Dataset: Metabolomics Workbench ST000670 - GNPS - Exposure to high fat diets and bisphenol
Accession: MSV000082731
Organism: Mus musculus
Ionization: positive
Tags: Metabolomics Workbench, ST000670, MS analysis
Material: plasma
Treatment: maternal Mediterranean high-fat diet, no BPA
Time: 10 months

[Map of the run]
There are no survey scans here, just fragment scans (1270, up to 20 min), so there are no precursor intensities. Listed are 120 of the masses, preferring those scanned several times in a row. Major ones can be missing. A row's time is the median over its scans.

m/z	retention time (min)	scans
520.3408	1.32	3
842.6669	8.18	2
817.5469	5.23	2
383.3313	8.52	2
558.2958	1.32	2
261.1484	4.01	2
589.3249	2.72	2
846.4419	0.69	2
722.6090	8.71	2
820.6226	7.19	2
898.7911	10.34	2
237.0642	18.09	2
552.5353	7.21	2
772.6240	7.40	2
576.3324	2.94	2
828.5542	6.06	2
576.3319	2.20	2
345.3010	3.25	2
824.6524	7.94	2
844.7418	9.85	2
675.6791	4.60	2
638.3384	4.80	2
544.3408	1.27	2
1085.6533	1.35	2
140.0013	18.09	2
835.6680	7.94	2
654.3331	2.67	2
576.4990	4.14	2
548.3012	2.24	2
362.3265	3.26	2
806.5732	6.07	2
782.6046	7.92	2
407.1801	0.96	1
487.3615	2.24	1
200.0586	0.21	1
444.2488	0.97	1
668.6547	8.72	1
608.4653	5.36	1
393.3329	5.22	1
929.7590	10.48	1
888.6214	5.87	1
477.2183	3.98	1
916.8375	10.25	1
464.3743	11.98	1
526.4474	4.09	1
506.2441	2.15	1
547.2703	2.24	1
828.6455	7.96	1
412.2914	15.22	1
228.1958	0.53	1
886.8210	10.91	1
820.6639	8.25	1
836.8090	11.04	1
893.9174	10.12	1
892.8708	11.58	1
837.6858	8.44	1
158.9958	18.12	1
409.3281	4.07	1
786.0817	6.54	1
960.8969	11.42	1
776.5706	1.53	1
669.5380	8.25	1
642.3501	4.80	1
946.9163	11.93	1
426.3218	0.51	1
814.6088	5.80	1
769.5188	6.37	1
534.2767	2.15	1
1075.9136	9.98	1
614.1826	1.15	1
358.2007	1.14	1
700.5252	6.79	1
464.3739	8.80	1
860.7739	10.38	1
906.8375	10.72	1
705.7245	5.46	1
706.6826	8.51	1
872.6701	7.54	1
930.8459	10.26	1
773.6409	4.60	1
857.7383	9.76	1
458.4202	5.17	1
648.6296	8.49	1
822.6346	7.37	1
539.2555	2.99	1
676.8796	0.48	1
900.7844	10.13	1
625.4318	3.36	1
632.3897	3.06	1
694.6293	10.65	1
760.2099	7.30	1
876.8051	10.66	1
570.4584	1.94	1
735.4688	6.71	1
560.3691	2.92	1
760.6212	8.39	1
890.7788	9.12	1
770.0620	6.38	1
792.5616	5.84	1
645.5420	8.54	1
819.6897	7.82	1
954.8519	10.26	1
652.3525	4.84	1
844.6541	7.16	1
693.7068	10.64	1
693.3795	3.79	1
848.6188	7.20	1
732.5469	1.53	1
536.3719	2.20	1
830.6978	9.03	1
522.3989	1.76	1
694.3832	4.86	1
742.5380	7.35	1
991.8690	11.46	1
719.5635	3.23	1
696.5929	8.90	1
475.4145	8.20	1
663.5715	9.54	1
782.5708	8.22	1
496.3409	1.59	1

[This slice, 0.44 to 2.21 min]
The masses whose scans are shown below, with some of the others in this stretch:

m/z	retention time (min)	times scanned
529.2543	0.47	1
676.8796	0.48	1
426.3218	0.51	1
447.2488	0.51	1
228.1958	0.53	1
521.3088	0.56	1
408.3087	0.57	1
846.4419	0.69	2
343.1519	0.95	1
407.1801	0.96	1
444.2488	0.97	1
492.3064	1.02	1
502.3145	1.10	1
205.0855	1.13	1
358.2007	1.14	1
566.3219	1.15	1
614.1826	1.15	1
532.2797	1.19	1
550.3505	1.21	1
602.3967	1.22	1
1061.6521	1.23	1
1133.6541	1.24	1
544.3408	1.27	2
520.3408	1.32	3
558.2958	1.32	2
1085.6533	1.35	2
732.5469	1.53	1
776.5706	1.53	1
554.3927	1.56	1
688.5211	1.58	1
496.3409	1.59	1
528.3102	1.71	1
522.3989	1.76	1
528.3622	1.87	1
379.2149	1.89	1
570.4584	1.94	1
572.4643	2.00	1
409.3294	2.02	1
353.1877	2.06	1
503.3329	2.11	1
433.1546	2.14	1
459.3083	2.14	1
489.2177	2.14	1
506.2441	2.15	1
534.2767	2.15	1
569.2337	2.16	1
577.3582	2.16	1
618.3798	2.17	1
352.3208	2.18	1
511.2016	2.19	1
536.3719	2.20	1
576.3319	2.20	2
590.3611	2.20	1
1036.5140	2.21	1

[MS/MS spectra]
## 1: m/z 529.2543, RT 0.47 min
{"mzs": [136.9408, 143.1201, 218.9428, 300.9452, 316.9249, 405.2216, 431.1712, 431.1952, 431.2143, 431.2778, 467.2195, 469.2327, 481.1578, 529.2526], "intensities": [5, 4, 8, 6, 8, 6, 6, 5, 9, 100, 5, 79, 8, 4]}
Losses from the precursor: C2H4O2 to 469.2327, H3PO4 to 431.2778. No formula scored well. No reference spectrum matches.

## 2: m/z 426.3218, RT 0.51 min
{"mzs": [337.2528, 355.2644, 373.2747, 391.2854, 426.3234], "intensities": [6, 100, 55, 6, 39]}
Neutral formula C24H40O5 ([M+NH4]+); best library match cholic acid, SMILES CC(CCC(=O)O)C1CCC2C3C(O)CC4CC(O)CCC4(C)C3CC(O)C12C. Compound class: Lipids and lipid-like molecules / Steroids and steroid derivatives.
Assigned peaks:
- 426.3234 precursor
- 391.2854 C24H39O4+ loss of H2O + NH3
- 373.2747 C24H37O3+ loss of 2 H2O + NH3
- 355.2644 C24H35O2+
- 337.2528 C24H33O+

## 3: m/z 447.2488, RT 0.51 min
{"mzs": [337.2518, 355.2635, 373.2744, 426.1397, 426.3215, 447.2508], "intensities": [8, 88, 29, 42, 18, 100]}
Comes out with scan 2, and the two masses fit one molecule, C24H40O5, as [M+NH4]+ there and [M+K]+ here. [M+K]+ of C24H40O5; a weak lead is cholic acid, CC(CCC(=O)O)C1CCC2C3C(O)CC4CC(O)CCC4(C)C3CC(O)C12C or something close to it. This ion alone may not settle the call. (p = 0.58).
Assigned peaks:
- 447.2508 precursor
- 373.2744 C24H37O3+

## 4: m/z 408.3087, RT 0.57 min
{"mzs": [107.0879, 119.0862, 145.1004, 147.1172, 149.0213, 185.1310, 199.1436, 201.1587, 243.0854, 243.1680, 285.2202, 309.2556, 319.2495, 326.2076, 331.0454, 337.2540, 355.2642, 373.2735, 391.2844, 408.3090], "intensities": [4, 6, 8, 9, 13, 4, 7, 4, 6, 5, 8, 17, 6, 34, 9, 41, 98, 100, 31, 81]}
Level 3: C24H38O4 | [M+NH4]+ | 12-Ketolithocholic acid or isomer | CC(CCC(=O)O)C1CCC2C3CCC4CC(O)CCC4(C)C3CC(=O)C12C. (Lipids and lipid-like molecules / Steroids and steroid derivatives).
Assigned peaks:
- 408.3090 precursor
- 391.2844 C24H39O4+ loss of NH3
- 373.2735 C24H37O3+ loss of H2O + NH3
- 355.2642 C24H35O2+ loss of 2 H2O + NH3
- 337.2540 C24H33O+
- 309.2556 C23H33+

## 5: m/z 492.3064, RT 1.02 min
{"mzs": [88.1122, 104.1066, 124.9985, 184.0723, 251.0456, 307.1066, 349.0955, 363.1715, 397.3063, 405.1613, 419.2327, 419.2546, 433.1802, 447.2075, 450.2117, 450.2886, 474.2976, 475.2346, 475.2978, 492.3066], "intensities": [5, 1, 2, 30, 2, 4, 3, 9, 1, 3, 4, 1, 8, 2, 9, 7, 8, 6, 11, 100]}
lysophosphatidylcholine; LPC 16:2; C24H46NO7P; [M+H]+.
Assigned peaks:
- 492.3066 precursor
- 474.2976 C24H45NO6P+ loss of H2O
- 419.2546 C21H40O6P+ loss of C3H7NO
- 251.0456 C12H12O4P+
- 184.0723 C5H15NO4P+
- 104.1066 C5H14NO+
- 88.1122 C5H14N+

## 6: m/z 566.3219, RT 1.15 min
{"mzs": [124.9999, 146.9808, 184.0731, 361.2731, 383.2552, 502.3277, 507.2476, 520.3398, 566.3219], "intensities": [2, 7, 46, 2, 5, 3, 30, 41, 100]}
Ion formula C28H50NNaO7P+; adduct and structure open. (p = 0.98). Likely class: Glycerophospholipids.
Assigned peaks:
- 566.3219 precursor
- 507.2476 C25H41NaO7P+ loss of C3H9N
- 146.9808 C2H5NaO4P+

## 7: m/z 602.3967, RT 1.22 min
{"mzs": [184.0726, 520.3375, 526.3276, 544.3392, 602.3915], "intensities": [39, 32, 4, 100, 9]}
Tentative formulas, best first: C37H52N3O4+, score 0.08. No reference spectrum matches.

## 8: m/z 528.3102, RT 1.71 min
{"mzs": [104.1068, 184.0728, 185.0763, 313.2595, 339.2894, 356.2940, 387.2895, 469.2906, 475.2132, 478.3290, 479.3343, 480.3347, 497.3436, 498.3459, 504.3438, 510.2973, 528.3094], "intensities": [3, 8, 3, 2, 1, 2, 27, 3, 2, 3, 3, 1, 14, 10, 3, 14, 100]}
Ion formula C27H47NO7P+; adduct and structure open. (p = 0.91).
Assigned peaks:
- 528.3094 precursor
- 510.2973 C27H45NO6P+ loss of H2O
- 387.2895 C25H39O3+ loss of C2H8NO4P
- 356.2940 C24H38NO+ loss of C3H9O6P
- 339.2894 C21H39O3+ loss of C6H8NO4P
- 184.0728 C5H15NO4P+
- 104.1068 C5H14NO+

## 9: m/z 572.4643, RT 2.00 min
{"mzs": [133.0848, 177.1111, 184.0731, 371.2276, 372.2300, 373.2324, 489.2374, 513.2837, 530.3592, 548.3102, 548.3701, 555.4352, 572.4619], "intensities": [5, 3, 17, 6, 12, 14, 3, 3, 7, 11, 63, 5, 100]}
Best ion formula, uncertain: C29H64NO9+. The selected precursor is its M+2 isotope peak.

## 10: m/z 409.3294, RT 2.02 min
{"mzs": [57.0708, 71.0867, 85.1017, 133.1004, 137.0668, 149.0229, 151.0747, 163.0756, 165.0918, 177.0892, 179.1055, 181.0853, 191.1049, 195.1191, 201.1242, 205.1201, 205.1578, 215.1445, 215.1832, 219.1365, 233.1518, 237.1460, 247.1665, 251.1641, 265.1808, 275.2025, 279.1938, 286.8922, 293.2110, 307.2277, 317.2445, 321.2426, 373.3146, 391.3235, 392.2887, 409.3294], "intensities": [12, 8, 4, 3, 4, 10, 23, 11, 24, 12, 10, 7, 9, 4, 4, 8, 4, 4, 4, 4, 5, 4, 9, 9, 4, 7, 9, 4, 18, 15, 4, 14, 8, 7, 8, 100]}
Best ion formula, uncertain: C25H45O4+. A better scan would help confirm this. (p = 0.71).
Assigned peaks:
- 409.3294 precursor
- 391.3235 C25H43O3+ loss of H2O
- 321.2426 C20H33O3+ loss of C5H12O
- 307.2277 C19H31O3+ loss of C6H14O
- 293.2110 C18H29O3+ loss of C7H16O
- 279.1938 C17H27O3+ loss of C8H18O
- 265.1808 C16H25O3+ loss of C9H20O
- 251.1641 C15H23O3+ loss of C10H22O
- 215.1445 C15H19O+
- 205.1578 C14H21O+
- 181.0853 C10H13O3+
- 179.1055 C11H15O2+
- 165.0918 C10H13O2+
- 163.0756 C10H11O2+
- 151.0747 C9H11O2+
- 133.1004 C10H13+
- 85.1017 C6H13+
- 71.0867 C5H11+
- 57.0708 C4H9+

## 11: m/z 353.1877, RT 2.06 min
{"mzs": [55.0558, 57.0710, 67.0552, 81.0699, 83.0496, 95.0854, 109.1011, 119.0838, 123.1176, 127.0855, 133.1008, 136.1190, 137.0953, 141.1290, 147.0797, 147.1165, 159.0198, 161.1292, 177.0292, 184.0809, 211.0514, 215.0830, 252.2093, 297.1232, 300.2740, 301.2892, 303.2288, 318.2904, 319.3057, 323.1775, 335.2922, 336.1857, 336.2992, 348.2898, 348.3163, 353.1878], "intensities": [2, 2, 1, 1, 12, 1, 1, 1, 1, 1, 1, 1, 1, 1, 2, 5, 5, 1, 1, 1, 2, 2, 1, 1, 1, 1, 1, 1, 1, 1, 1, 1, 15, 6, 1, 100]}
Small ions: 123.1176 C9H15+, 95.0854 C7H11+, 81.0699 C6H9+, 67.0552 C5H7+, 57.0710 C4H9+. No formula scored well. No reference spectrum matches.

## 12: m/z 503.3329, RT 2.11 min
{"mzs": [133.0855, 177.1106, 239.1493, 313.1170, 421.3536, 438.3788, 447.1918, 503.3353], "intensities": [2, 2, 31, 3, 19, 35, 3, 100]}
Best ion formula, uncertain: C28H48NaO6+. A better scan would help confirm this.

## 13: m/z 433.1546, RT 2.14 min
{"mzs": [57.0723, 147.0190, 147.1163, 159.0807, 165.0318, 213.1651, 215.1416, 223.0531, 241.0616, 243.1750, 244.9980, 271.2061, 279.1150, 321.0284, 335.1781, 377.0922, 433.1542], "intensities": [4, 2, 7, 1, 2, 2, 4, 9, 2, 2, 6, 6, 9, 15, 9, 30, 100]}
Best ion formula, uncertain: C26H26O4P+. Possibly formed in the source. (p = 0.68).
Assigned peaks:
- 433.1542 precursor
- 377.0922 C22H18O4P+ loss of C4H8
- 335.1781 C26H23+ loss of H3PO4
- 241.0616 C11H14O4P+ loss of C15H12
- 213.1651 C16H21+
- 165.0318 C5H10O4P+
- 159.0807 C11H11O+
- 147.1163 C11H15+

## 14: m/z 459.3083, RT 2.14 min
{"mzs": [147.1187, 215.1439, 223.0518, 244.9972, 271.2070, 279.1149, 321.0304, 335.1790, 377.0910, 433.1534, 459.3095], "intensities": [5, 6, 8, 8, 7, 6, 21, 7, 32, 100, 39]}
Ion formula C23H48KO6+; adduct and structure open. This ion alone may not settle the call. Much of the strong signal is not assigned to this ion.

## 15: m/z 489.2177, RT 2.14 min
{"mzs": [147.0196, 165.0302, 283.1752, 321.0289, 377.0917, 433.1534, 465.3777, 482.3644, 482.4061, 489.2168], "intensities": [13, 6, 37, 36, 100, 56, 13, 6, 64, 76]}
Best ion formula, uncertain: C23H39O7P2+. This ion alone may not settle the call. (p = 0.80).
Assigned peaks:
- 489.2168 precursor
- 433.1534 C19H31O7P2+ loss of C4H8
- 377.0917 C15H23O7P2+ loss of C8H16
- 321.0289 C11H15O7P2+ loss of C12H24
- 165.0302 C5H10O4P+
- 147.0196 C5H8O3P+

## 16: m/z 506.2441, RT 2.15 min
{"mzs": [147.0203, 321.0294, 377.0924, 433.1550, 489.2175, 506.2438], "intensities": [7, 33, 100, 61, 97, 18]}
Likely formula C23H38O7P2 ([M+NH4]+, ion C23H42NO7P2+). (p = 0.81).
Structure candidates for C23H38O7P2 [M+NH4]+, most likely first:
- CC(C)(C)c1cc(C(C)(C)C)c(OP2OCC3(CO2)COP(=O)(O)OC3)c(C(C)(C)C)c1 (in silico), p=0.18
- other, p=0.82
Assigned peaks:
- 506.2438 precursor
- 489.2175 C23H39O7P2+ loss of NH3
- 433.1550 C19H31O7P2+ loss of C4H11N
- 377.0924 C15H23O7P2+ loss of C8H19N
- 321.0294 C11H15O7P2+ loss of C12H27N
- 147.0203 C5H8O3P+

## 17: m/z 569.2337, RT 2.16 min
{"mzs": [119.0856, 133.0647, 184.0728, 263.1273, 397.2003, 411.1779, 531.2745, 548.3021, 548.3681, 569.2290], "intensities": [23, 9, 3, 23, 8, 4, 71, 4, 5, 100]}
Best ion formula, uncertain: C33H38KO6+. This ion alone may not settle the call.

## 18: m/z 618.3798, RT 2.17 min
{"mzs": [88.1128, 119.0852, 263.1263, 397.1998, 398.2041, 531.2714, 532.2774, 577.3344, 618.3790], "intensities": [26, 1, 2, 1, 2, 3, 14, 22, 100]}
Small ions: 119.0852 C9H11+, 88.1128 C5H14N+. No formula scored well. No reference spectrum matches.

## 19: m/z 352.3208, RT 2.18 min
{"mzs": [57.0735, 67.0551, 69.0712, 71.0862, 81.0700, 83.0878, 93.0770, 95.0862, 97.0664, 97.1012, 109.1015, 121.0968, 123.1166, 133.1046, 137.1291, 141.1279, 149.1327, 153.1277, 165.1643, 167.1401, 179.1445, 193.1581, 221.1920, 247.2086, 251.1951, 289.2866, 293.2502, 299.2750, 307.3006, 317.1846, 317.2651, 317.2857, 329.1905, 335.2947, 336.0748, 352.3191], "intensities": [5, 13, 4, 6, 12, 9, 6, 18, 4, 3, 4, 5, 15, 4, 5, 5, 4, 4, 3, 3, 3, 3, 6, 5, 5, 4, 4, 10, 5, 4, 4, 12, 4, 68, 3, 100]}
Ion formula C22H42NO2+; adduct and structure open. (p = 0.99).
Assigned peaks:
- 352.3191 precursor
- 335.2947 C22H39O2+ loss of NH3
- 317.2857 C22H37O+ loss of H2O + NH3
- 307.3006 C21H39O+ loss of CH3NO
- 299.2750 C22H35+ loss of 2 H2O + NH3
- 293.2502 C19H33O2+ loss of C3H9N
- 221.1920 C15H25O+ loss of C7H17NO
- 193.1581 C13H21O+ loss of C9H21NO
- 179.1445 C12H19O+ loss of C10H23NO
- 165.1643 C12H21+ loss of C10H21NO2
- 153.1277 C10H17O+ loss of C12H25NO
- 149.1327 C11H17+
- 141.1279 C9H17O+
- 123.1166 C9H15+
- 109.1015 C8H13+
- 97.1012 C7H13+
- 95.0862 C7H11+
- 81.0700 C6H9+
- 71.0862 C5H11+
- 69.0712 C5H9+
- 67.0551 C5H7+

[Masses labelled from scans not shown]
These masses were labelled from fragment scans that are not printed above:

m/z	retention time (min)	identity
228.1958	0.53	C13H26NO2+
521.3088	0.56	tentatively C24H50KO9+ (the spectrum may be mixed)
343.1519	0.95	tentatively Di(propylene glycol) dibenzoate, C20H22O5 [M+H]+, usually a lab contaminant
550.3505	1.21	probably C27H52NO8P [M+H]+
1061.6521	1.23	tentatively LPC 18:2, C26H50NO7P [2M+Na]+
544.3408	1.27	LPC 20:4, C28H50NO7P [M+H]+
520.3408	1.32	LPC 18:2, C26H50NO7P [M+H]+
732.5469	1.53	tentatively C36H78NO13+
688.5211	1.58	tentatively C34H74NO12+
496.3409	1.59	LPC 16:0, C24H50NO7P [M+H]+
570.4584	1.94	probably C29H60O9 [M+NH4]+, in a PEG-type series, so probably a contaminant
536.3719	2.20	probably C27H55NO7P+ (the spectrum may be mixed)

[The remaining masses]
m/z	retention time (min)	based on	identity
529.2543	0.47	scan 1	not assigned
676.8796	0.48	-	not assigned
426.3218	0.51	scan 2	putatively cholic acid, C24H40O5 [M+NH4]+
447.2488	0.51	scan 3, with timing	probably [M+K]+ of the molecule that gives 426.3218 (putatively cholic acid)
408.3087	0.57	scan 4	tentatively 12-Ketolithocholic acid or an isomer, C24H38O4 [M+NH4]+
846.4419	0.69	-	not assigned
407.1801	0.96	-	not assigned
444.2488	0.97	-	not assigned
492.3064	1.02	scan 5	LPC 16:2, C24H46NO7P [M+H]+
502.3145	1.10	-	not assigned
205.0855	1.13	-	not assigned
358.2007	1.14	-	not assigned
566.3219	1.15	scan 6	C28H50NNaO7P+
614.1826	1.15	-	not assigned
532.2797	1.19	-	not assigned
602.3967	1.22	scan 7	not assigned
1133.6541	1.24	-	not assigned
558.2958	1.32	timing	probably [M+K]+ of the molecule that gives 520.3408 (LPC 18:2)
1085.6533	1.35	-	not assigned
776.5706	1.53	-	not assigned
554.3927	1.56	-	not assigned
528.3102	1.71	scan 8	C27H47NO7P+
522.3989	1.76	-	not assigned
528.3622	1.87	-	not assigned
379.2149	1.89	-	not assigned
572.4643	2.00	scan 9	perhaps an isotope peak of C29H64NO9+
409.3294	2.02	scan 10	tentatively C25H45O4+
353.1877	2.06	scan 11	not assigned
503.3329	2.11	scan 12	tentatively C28H48NaO6+
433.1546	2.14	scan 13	tentatively C26H26O4P+
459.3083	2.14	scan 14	probably C23H48KO6+ (the spectrum may be mixed)
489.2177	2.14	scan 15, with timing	probably [M+H]+ of the molecule that gives 506.2441 (C23H38O7P2)
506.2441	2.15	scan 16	probably C23H38O7P2 [M+NH4]+
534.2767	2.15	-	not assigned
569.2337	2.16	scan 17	tentatively C33H38KO6+
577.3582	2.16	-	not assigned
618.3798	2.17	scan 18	not assigned
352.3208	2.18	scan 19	C22H42NO2+
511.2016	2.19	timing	probably [M+Na]+ of the molecule that gives 506.2441 (C23H38O7P2)
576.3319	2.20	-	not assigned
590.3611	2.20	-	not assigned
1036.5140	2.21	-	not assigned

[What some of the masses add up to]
- At 0.51 min, 2 masses probably come from one molecule, putatively cholic acid (C24H40O5): 426.3218 [M+NH4]+ and 447.2488 [M+K]+.
- At 1.32 min, 2 masses probably come from one molecule, LPC 18:2 (C26H50NO7P): 520.3408 [M+H]+ and 558.2958 [M+K]+.
- At 2.15 min, 3 masses probably come from one molecule, C23H38O7P2: 506.2441 [M+NH4]+, 489.2177 [M+H]+ and 511.2016 [M+Na]+.